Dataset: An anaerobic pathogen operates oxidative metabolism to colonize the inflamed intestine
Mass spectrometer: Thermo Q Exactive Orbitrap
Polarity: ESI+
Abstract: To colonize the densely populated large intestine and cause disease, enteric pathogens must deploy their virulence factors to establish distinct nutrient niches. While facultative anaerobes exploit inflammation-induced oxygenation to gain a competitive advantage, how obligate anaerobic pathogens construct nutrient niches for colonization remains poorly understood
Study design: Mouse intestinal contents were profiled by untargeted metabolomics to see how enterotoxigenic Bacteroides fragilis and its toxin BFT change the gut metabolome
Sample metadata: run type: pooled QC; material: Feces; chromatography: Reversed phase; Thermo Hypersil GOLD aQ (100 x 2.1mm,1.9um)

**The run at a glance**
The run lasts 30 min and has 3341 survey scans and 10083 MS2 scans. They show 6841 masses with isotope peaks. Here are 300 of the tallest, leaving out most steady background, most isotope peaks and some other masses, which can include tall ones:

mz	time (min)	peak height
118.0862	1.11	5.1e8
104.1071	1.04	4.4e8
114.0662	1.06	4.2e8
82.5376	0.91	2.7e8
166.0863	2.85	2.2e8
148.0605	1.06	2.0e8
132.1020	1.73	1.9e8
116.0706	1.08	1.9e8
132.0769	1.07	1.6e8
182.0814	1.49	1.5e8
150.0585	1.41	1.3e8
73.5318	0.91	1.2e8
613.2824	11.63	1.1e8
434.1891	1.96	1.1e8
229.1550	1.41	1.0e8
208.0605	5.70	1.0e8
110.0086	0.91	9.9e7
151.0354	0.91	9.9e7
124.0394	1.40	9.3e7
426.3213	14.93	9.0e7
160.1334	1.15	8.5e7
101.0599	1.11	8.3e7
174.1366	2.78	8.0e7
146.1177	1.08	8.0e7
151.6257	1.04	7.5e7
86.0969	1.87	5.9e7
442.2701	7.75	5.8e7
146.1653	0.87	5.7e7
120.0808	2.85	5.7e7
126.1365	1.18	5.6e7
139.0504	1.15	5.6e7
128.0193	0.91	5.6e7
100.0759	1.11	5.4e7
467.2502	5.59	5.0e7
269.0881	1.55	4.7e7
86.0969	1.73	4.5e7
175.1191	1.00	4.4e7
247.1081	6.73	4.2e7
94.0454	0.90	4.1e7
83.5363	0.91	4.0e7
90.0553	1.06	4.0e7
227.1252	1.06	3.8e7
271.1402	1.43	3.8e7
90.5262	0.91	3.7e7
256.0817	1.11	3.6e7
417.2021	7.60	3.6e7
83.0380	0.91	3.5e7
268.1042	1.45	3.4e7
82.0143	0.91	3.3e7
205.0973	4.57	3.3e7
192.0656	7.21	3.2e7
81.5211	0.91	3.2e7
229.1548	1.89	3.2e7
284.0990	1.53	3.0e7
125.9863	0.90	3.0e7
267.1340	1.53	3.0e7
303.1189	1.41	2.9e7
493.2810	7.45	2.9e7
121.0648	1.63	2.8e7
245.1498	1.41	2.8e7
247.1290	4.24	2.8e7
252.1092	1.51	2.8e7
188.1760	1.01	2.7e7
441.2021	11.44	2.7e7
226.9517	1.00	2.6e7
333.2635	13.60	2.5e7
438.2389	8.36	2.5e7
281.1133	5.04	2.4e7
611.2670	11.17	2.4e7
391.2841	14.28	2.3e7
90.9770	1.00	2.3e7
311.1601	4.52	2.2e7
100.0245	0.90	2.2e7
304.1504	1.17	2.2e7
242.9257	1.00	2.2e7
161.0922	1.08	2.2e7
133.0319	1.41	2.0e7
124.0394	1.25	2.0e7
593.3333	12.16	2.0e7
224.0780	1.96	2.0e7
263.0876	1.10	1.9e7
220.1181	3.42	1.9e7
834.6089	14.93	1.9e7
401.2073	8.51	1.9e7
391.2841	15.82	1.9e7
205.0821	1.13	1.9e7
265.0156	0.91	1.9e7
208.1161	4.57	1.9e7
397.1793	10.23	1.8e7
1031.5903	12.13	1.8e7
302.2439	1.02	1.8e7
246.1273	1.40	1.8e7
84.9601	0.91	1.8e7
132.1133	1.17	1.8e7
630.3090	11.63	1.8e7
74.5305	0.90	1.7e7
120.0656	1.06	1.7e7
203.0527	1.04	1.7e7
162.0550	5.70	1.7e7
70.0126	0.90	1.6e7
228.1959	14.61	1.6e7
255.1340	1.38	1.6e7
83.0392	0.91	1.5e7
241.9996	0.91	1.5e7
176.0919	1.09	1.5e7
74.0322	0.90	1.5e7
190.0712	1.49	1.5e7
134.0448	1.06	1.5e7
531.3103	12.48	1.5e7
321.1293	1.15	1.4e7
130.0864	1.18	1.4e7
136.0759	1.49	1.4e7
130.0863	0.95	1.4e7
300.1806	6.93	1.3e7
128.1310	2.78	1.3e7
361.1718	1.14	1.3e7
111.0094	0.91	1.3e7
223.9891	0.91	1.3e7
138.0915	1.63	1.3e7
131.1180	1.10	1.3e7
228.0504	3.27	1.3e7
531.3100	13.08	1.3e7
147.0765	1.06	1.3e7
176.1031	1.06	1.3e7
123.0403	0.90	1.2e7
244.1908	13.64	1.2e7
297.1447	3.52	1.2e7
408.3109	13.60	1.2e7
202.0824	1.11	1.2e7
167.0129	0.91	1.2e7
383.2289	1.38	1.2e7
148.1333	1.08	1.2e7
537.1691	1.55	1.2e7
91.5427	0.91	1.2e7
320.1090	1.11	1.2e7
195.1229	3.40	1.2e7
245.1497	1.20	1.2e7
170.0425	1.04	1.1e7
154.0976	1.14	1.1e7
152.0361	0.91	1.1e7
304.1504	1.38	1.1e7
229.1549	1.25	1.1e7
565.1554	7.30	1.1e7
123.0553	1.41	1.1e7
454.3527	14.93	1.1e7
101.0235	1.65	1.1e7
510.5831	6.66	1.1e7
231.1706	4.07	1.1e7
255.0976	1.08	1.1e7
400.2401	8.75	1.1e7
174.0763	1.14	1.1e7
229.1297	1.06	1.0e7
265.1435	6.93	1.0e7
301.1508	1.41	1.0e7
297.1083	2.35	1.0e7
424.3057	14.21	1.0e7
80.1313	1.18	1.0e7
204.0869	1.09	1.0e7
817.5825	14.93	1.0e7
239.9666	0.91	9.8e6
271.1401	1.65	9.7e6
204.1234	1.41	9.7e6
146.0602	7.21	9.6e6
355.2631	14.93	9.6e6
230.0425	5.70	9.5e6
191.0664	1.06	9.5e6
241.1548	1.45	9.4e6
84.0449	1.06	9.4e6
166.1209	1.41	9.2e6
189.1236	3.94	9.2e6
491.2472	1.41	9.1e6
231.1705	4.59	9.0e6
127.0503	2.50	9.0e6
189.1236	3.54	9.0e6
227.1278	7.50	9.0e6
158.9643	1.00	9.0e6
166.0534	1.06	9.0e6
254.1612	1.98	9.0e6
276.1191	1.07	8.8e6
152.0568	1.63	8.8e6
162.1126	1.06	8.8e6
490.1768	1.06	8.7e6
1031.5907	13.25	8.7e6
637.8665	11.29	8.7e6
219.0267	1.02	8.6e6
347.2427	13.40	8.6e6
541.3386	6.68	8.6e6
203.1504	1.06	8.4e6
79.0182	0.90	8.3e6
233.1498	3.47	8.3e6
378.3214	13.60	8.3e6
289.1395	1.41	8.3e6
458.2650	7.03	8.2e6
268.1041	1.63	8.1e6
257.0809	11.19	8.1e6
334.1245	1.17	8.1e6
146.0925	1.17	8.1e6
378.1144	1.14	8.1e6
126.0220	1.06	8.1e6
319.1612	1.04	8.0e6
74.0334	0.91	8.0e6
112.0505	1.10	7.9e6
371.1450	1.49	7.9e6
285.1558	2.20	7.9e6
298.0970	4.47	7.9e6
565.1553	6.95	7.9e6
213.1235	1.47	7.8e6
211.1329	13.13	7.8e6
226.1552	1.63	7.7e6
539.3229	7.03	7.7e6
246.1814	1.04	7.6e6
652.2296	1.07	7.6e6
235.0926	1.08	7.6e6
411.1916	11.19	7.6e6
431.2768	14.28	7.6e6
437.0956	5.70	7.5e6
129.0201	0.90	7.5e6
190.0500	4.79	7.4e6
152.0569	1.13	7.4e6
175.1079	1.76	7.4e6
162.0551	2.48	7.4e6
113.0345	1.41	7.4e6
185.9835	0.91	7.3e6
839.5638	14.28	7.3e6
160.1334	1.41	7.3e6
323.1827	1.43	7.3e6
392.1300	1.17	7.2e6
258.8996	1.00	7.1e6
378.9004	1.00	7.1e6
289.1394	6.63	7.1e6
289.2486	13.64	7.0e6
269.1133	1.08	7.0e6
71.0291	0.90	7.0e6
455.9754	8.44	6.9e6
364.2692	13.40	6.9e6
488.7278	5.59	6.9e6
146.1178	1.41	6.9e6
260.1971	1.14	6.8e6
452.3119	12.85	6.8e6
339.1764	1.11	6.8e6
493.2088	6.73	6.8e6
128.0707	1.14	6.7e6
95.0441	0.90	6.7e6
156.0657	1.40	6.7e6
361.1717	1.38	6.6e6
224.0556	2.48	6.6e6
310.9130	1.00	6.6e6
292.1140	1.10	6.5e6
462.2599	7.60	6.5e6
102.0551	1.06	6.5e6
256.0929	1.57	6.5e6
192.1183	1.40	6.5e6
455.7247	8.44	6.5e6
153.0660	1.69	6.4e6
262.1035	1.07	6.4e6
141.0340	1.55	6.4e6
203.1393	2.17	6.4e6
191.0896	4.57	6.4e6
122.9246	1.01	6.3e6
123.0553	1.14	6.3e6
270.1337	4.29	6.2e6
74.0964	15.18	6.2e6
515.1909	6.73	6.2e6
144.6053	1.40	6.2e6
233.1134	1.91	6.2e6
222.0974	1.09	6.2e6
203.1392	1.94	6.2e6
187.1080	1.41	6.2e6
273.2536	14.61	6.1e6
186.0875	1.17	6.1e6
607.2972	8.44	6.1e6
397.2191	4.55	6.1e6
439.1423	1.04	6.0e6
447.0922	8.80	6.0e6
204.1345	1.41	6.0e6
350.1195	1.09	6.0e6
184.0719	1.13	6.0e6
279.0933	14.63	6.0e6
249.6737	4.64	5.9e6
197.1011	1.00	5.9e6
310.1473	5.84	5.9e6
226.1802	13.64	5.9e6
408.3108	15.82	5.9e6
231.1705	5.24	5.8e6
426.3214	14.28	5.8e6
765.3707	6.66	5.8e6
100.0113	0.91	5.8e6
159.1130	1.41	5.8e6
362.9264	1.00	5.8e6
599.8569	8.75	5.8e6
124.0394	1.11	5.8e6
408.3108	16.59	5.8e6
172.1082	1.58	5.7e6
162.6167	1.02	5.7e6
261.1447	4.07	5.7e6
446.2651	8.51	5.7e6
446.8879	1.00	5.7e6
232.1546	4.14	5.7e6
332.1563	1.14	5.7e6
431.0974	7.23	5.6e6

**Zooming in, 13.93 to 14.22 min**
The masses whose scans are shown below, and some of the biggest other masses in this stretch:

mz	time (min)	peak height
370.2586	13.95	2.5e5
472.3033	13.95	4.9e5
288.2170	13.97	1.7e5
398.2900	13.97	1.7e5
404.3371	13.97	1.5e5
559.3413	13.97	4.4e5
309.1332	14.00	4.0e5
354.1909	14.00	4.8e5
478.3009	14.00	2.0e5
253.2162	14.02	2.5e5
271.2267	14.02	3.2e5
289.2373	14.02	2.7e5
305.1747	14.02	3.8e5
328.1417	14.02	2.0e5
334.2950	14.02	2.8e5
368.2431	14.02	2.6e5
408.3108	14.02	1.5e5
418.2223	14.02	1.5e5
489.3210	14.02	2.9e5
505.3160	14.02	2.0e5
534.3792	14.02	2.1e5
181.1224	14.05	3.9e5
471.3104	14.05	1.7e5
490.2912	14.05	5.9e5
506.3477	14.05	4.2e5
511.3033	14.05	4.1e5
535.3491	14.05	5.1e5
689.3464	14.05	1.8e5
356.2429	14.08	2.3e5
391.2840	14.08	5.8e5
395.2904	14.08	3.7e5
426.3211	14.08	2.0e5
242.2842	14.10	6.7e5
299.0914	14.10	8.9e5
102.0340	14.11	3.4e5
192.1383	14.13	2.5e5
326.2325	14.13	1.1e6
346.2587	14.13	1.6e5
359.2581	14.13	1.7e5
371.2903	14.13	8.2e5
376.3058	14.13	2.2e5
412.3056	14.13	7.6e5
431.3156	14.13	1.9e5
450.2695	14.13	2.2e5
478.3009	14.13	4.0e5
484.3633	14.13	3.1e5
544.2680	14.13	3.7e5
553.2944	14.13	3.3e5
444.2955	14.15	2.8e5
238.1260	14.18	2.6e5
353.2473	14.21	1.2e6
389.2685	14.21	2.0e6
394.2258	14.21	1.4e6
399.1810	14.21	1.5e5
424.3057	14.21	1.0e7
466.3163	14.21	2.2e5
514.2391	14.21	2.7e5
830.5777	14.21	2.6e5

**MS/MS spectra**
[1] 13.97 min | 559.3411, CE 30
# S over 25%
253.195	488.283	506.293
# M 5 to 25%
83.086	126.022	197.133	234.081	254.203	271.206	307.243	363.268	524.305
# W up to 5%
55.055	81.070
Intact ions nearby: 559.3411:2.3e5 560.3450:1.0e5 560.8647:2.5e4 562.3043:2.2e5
Best ion formula, uncertain: C28H51N2O7S+.
Annotated peaks:
  55.055: C4H7+
  81.070: C6H9+
  83.086: C6H11+
  126.022: C2H8NO3S+
  197.133: C15H17+
  253.195: C19H25+
  271.206: C19H27O+
  307.243: C23H31+
  488.283: C28H42NO4S+
  506.293: C28H44NO5S+
  524.305: C28H46NO6S+

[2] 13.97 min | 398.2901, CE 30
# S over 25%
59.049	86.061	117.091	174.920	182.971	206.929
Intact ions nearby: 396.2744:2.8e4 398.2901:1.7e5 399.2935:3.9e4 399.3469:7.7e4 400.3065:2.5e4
Composition C22H40NO5+; not identified further.
Annotated peaks:
  59.049: C3H7O+
  86.061: C4H8NO+
  117.091: C6H13O2+

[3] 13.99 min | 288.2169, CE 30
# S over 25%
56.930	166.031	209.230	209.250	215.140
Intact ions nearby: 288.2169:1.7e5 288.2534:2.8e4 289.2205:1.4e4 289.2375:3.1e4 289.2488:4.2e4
Best ion formula, uncertain: C15H30NO4+. Much of the strong signal is not assigned to this ion.

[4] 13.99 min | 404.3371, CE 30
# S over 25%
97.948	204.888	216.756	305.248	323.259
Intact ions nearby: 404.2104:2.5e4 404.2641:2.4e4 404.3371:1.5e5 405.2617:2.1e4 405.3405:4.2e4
Best ion formula, uncertain: C22H46NO5+.
Annotated peaks:
  305.248: C20H33O2+
  323.259: C20H35O3+

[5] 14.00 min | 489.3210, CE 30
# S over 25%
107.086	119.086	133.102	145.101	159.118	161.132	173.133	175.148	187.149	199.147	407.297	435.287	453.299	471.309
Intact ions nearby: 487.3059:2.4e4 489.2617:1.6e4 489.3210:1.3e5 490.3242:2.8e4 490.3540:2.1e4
Composition C29H45O6+; not identified further.
Annotated peaks:
  107.086: C8H11+
  119.086: C9H11+
  133.102: C10H13+
  145.101: C11H13+
  159.118: C12H15+
  161.132: C12H17+
  173.133: C13H17+
  175.148: C13H19+
  187.149: C14H19+
  199.147: C15H19+
  453.299: C29H41O4+
Chance of each structure for C29H44O6 [M+H]+:
  CC1(C)CCC2(C(=O)O)CCC3=C(CCC4C3(C)CCC3C4(C)CC(O)C(O)C3(C)C(=O)O)C2C1 (0.13)
  not listed (0.87)

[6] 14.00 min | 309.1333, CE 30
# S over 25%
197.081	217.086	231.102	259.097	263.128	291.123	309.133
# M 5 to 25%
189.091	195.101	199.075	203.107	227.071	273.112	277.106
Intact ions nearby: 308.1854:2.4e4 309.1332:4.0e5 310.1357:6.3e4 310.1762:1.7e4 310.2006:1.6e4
Ion C16H21O6+, likely [M+H]+ of C16H20O6; structure open. Class: Prenol lipids.
Annotated peaks:
  189.091: C12H13O2+
  195.101: C11H15O3+
  197.081: C10H13O4+
  199.075: C13H11O2+
  203.107: C13H15O2+
  217.086: C13H13O3+
  227.071: C14H11O3+
  231.102: C14H15O3+
  259.097: C15H15O4+
  263.128: C15H19O4+
  273.112: C16H17O4+
  277.106: C15H17O5+
  291.123: C16H19O5+
  309.133: C16H21O6+ (precursor)

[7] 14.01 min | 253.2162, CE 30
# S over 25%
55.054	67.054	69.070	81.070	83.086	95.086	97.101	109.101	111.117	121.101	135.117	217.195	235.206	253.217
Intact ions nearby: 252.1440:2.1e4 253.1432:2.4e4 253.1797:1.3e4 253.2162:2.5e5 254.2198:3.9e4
Composition C16H29O2+; not identified further.
Annotated peaks:
  55.054: C4H7+
  67.054: C5H7+
  69.070: C5H9+
  81.070: C6H9+
  83.086: C6H11+
  95.086: C7H11+
  97.101: C7H13+
  109.101: C8H13+
  111.117: C8H15+
  121.101: C9H13+
  135.117: C10H15+
  217.195: C16H25+
  235.206: C16H27O+
  253.217: C16H29O2+ (precursor)

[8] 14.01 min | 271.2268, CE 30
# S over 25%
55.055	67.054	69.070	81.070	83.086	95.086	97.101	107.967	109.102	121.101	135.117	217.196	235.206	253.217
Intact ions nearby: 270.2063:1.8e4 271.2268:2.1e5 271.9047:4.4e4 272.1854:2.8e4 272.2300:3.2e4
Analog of 12-Hydroxy lauric acid (O=C(O)CCCCCCCCCCCO); mass difference +54.0470, +C4H6. That gives C16H30O3 ([M+H]+). The scaffold is a hypothesis.
Annotated peaks:
  55.055: C4H7+
  67.054: C5H7+
  69.070: C5H9+
  81.070: C6H9+
  83.086: C6H11+
  95.086: C7H11+
  97.101: C7H13+
  109.102: C8H13+
  121.101: C9H13+
  135.117: C10H15+
  217.196: C16H25+
  235.206: C16H27O+
  253.217: C16H29O2+

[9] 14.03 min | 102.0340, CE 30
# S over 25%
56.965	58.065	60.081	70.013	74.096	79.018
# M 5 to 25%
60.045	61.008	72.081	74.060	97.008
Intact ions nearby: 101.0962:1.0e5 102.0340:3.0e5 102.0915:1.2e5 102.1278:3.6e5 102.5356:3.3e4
No confident match or formula. The spectrum may be mixed.

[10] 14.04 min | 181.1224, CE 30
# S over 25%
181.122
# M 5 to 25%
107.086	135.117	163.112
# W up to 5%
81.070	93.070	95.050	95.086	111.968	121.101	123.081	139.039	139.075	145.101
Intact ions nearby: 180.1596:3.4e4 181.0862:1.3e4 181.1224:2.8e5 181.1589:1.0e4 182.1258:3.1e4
Dihydroactinidiolide, C11H16O2, [M+H]+, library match (level 2). SMILES CC1(C)CCCC2(C)OC(=O)C=C12. Class: Benzofurans.
Annotated peaks:
  81.070: C6H9+
  93.070: C7H9+
  95.086: C7H11+
  107.086: C8H11+
  121.101: C9H13+
  123.081: C8H11O+
  135.117: C10H15+
  139.075: C8H11O2+
  145.101: C11H13+
  163.112: C11H15O+
  181.122: C11H17O2+ (precursor)

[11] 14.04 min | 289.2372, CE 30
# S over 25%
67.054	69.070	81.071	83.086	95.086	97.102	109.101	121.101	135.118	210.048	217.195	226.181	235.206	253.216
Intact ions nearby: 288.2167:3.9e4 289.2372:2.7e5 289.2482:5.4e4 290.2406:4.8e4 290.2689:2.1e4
Ion C16H33O4+, likely [M+H]+ of C16H32O4; structure open. Class: Fatty Acyls.
Annotated peaks:
  67.054: C5H7+
  69.070: C5H9+
  81.071: C6H9+
  83.086: C6H11+
  95.086: C7H11+
  97.102: C7H13+
  109.101: C8H13+
  121.101: C9H13+
  135.118: C10H15+
  217.195: C16H25+
  235.206: C16H27O+
  253.216: C16H29O2+
Chance of each structure for C16H32O4 [M+H]+:
  10,16-dihydroxyhexadecanoic acid, O=C(O)CCCCCCCCC(O)CCCCCCO (0.13)
  9,16-dihydroxy-palmitic acid, O=C(O)CCCCCCCC(O)CCCCCCCO (0.05)
  11,16-dihydroxyhexadecanoic acid, O=C(O)CCCCCCCCCC(O)CCCCCO (0.03)
  not listed (0.79)

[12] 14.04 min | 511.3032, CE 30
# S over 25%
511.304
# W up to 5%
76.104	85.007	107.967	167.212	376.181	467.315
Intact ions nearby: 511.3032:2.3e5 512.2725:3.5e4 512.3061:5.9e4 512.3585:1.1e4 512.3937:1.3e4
Comes out with scan 5, and together they fit one molecule, C29H44O6, as [M+H]+ there and [M+Na]+ here. That would make the ion C29H44NaO6+.

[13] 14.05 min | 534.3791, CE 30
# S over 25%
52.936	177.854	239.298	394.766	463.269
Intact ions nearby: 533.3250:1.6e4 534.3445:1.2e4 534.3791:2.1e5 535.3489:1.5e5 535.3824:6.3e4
Best ion formula, uncertain: C31H52NO6+. Much of the strong signal is not assigned to this ion.

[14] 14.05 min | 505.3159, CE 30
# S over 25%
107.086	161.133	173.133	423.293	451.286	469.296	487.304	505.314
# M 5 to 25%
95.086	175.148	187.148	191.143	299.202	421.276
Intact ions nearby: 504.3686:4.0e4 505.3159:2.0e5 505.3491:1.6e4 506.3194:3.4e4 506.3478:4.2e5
Best ion formula, uncertain: C29H45O7+.
Annotated peaks:
  95.086: C7H11+
  107.086: C8H11+
  161.133: C12H17+
  173.133: C13H17+
  175.148: C13H19+
  187.148: C14H19+
  191.143: C13H19O+
  451.286: C29H39O4+
  469.296: C29H41O5+
  505.314: C29H45O7+ (precursor)

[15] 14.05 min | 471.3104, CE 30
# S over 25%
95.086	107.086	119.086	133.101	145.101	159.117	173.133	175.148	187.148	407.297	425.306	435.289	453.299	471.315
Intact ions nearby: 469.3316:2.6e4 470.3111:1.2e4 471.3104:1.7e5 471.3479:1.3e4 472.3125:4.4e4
Appears at about the same time as scan 5, and the two masses fit one molecule, C29H44O6, as [M+H]+ there and [M+H-H2O]+ here. Going by this scan only: Neutral losses: 2 H2O to 435.289, CH2O2 to 425.306. Small ions: 159.117 C12H15+, 145.101 C11H13+, 133.101 C10H13+, 119.086 C9H11+, 107.086 C8H11+, 95.086 C7H11+.

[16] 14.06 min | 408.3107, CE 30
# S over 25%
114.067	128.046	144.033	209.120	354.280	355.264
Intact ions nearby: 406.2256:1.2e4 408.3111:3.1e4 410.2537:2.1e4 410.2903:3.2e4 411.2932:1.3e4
Best ion formula, uncertain: C24H42NO4+.
Annotated peaks:
  209.120: C15H15N+•
  354.280: C24H36NO+
  355.264: C24H35O2+
Chance of each structure:
  CC(CCC(N)=O)C1CCC2C3C(O)CC4CC(O)CCC4(C)C3CC(O)C12C as [M+H]+ (0.20)
  7alpha-hydroxy-3-oxo-5beta-cholan-24-oate, CC(CCC(=O)O)C1CCC2C3C(O)CC4CC(=O)CCC4(C)C3CCC12C as [M+NH4]+ (0.08)
  CC(CCC(=O)O)C1CCC2C3C(O)CC4CC(N)CCC4(C)C3CC(O)C12C as [M+H]+ (0.08)
  12alpha-hydroxy-3-oxo-5beta-cholan-24-oate, CC(CCC(=O)O)C1CCC2C3CCC4CC(=O)CCC4(C)C3CC(O)C12C as [M+NH4]+ (0.05)
  not listed (0.59)

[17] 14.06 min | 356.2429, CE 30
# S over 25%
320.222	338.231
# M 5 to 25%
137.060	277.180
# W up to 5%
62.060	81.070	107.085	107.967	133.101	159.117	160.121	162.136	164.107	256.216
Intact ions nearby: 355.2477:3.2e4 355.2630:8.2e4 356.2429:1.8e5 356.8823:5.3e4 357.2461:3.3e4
Best ion formula, uncertain: C19H34NO5+.
Annotated peaks:
  137.060: C8H9O2+
  277.180: C17H25O3+
  320.222: C19H30NO3+

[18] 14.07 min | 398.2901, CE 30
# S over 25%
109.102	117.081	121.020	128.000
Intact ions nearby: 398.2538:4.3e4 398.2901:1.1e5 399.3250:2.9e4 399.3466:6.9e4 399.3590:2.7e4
Composition C22H40NO5+; not identified further. A better scan would help confirm this. Much of the strong signal is not assigned to this ion.

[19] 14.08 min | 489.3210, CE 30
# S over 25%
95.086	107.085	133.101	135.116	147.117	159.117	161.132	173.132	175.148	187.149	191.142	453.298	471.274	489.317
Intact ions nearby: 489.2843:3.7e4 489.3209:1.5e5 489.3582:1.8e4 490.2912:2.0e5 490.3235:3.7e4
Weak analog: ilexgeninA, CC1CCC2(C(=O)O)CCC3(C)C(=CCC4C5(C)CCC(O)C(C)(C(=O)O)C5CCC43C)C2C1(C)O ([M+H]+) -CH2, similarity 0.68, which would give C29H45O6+. Small ions: 173.132 C13H17+, 161.132 C12H17+, 159.117 C12H15+, 147.117 C11H15+, 133.101 C10H13+, 107.085 C8H11+, 95.086 C7H11+.

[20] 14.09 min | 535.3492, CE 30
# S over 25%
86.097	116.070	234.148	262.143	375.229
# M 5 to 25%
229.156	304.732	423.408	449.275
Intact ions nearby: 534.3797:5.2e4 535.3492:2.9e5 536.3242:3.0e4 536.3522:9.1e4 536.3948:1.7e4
Tentative formulas, best first: C28H47N4O6+, score 0.31. Small ions: 116.070 C5H10NO2+, 86.097 C5H12N+. Possible markers: 86.097 (leucine or isoleucine immonium).

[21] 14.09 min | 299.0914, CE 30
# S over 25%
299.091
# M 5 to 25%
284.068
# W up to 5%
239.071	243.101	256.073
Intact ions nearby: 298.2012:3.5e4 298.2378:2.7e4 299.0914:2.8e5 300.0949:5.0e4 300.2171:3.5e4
Ion C17H15O5+, likely [M+H]+ of C17H14O5; structure open. Class: Isoflavonoids.
Annotated peaks:
  239.071: C15H11O3+
  243.101: C15H15O3+
  284.068: C16H12O5+•
  299.091: C17H15O5+ (precursor)
Chance of each structure for C17H14O5 [M+H]+:
  Retusin 7-methyl ether, COc1ccc(-c2coc3c(O)c(OC)ccc3c2=O)cc1 (0.12)
  Afrormosin, COc1ccc(-c2coc3cc(O)c(OC)cc3c2=O)cc1 (0.10)
  8-O-methylretusin, COc1ccc(-c2coc3c(OC)c(O)ccc3c2=O)cc1 (0.07)
  Alfalone, COc1ccc(-c2coc3cc(OC)c(O)cc3c2=O)cc1 (0.07)
  not listed (0.64)

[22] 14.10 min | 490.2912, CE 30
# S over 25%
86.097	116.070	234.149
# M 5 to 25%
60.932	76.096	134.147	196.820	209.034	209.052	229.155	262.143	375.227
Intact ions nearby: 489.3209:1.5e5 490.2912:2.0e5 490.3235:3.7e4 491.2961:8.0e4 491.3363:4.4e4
Ion C26H40N3O6+, likely [M+H]+ of C26H39N3O6; structure open. Class: Carboxylic acids and derivatives.
Annotated peaks:
  86.097: C5H12N+
  116.070: C5H10NO2+
  229.155: C11H21N2O3+
  234.149: C14H20NO2+
  262.143: C15H20NO3+
  375.227: C21H31N2O4+

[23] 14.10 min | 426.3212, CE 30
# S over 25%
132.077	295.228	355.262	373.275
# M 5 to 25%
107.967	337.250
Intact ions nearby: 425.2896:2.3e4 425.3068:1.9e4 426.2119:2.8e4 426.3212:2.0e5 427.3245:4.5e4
Composition C24H44NO5+; not identified further.

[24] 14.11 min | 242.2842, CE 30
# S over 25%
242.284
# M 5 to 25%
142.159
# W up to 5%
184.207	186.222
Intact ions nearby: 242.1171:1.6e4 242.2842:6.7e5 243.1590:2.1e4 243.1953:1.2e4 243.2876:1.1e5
Best structure, with high confidence: Tetrabutylammonium, CCCC[N+](CCCC)(CCCC)CCCC (C16H36N, [M]+). Class: Organonitrogen compounds.
Annotated peaks:
  142.159: C9H20N+
  184.207: C12H26N+
  186.222: C12H28N+
  242.284: C16H36N+ (precursor)
Chance of each structure for C16H36N [M]+:
  Tetrabutylammonium, CCCC[N+](CCCC)(CCCC)CCCC (0.95)
  not listed (0.05)

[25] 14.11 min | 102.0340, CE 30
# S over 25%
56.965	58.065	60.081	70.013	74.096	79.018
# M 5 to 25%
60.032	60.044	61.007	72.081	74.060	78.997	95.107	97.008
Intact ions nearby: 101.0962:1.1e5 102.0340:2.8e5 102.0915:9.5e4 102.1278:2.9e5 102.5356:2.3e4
Not annotated. The spectrum may be mixed.

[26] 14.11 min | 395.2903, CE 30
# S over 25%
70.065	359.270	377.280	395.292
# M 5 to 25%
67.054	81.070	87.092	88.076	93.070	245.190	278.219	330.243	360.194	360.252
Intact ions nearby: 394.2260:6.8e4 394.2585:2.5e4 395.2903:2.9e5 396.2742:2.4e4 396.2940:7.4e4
Composition C22H39N2O4+; not identified further.
Annotated peaks:
  67.054: C5H7+
  70.065: C4H8N+
  81.070: C6H9+
  87.092: C4H11N2+
  88.076: C4H10NO+
  93.070: C7H9+
  245.190: C17H25O+
  330.243: C21H32NO2+
  359.270: C22H35N2O2+
  377.280: C22H37N2O3+
  395.292: C22H39N2O4+ (precursor)

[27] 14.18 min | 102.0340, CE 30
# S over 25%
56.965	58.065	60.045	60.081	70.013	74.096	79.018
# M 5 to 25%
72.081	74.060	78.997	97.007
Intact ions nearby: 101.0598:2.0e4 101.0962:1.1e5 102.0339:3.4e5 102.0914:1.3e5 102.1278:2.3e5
Not annotated. The spectrum may be mixed.

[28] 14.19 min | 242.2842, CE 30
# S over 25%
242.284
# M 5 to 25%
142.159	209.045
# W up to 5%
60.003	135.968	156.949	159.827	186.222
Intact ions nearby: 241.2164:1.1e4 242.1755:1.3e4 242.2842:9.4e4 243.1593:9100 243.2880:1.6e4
Tentatively Tetrabutylammonium, CCCC[N+](CCCC)(CCCC)CCCC (C16H36N, [M]+).

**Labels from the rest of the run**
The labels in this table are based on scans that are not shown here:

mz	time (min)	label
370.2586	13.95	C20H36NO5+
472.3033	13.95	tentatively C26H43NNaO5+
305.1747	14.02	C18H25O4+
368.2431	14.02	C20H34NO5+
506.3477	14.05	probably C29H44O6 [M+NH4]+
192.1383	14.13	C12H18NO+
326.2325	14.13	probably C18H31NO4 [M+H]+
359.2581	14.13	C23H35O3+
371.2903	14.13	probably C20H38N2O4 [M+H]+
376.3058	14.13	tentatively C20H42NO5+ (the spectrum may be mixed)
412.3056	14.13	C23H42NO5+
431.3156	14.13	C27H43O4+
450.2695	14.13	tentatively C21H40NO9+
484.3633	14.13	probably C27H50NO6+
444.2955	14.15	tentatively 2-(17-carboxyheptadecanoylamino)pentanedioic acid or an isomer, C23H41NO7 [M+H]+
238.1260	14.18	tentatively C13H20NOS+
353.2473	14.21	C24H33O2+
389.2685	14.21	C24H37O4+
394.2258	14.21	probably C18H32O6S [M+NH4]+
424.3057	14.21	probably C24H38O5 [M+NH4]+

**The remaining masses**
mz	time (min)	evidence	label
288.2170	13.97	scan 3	tentatively C15H30NO4+ (the spectrum may be mixed)
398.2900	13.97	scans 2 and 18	C22H40NO5+
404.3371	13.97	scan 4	tentatively C22H46NO5+
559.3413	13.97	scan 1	tentatively C28H51N2O7S+
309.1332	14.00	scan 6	probably C16H20O6 [M+H]+
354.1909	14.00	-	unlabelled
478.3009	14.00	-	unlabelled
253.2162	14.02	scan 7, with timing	probably [M+H-2H2O]+ of the molecule that gives 289.2373 (C16H32O4)
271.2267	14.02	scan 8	probably C16H30O3 [M+H]+
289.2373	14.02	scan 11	probably C16H32O4 [M+H]+
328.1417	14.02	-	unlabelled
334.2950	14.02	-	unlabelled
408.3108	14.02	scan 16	tentatively C24H42NO4+
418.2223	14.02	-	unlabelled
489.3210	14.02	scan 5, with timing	probably [M+H]+ of the molecule that gives 506.3477 (C29H44O6)
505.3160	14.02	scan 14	tentatively C29H45O7+
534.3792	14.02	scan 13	tentatively C31H52NO6+ (the spectrum may be mixed)
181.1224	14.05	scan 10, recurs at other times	putatively Dihydroactinidiolide, C11H16O2 [M+H]+ (perhaps background, or a peak's tail)
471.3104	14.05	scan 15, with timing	probably [M+H-H2O]+ of the molecule that gives 506.3477 (C29H44O6)
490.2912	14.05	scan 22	probably C26H39N3O6 [M+H]+
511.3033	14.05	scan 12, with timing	probably [M+Na]+ of the molecule that gives 506.3477 (C29H44O6)
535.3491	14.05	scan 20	unlabelled
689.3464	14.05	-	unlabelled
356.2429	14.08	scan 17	tentatively C19H34NO5+
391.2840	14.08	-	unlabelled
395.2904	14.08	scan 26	C22H39N2O4+
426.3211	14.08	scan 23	probably C24H44NO5+
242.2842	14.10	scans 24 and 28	Tetrabutylammonium, C16H36N [M]+, usually a lab contaminant
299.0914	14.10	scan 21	probably C17H14O5 [M+H]+
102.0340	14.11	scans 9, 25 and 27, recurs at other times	unlabelled (perhaps background, or a peak's tail)
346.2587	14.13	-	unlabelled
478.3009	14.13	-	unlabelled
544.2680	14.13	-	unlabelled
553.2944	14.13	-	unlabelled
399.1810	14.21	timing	probably [M+Na]+ of the molecule that gives 394.2258 (C18H32O6S)
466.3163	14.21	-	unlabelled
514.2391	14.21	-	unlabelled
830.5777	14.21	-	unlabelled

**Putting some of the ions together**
- At 14.02 min, 2 masses probably come from one molecule, C16H32O4: 289.2373 [M+H]+ and 253.2162 [M+H-2H2O]+.
- At 14.05 min, 4 masses probably come from one molecule, C29H44O6: 506.3477 [M+NH4]+, 489.3210 [M+H]+, 511.3033 [M+Na]+ and 471.3104 [M+H-H2O]+.
- At 14.21 min, 2 masses probably come from one molecule, C18H32O6S: 394.2258 [M+NH4]+ and 399.1810 [M+Na]+.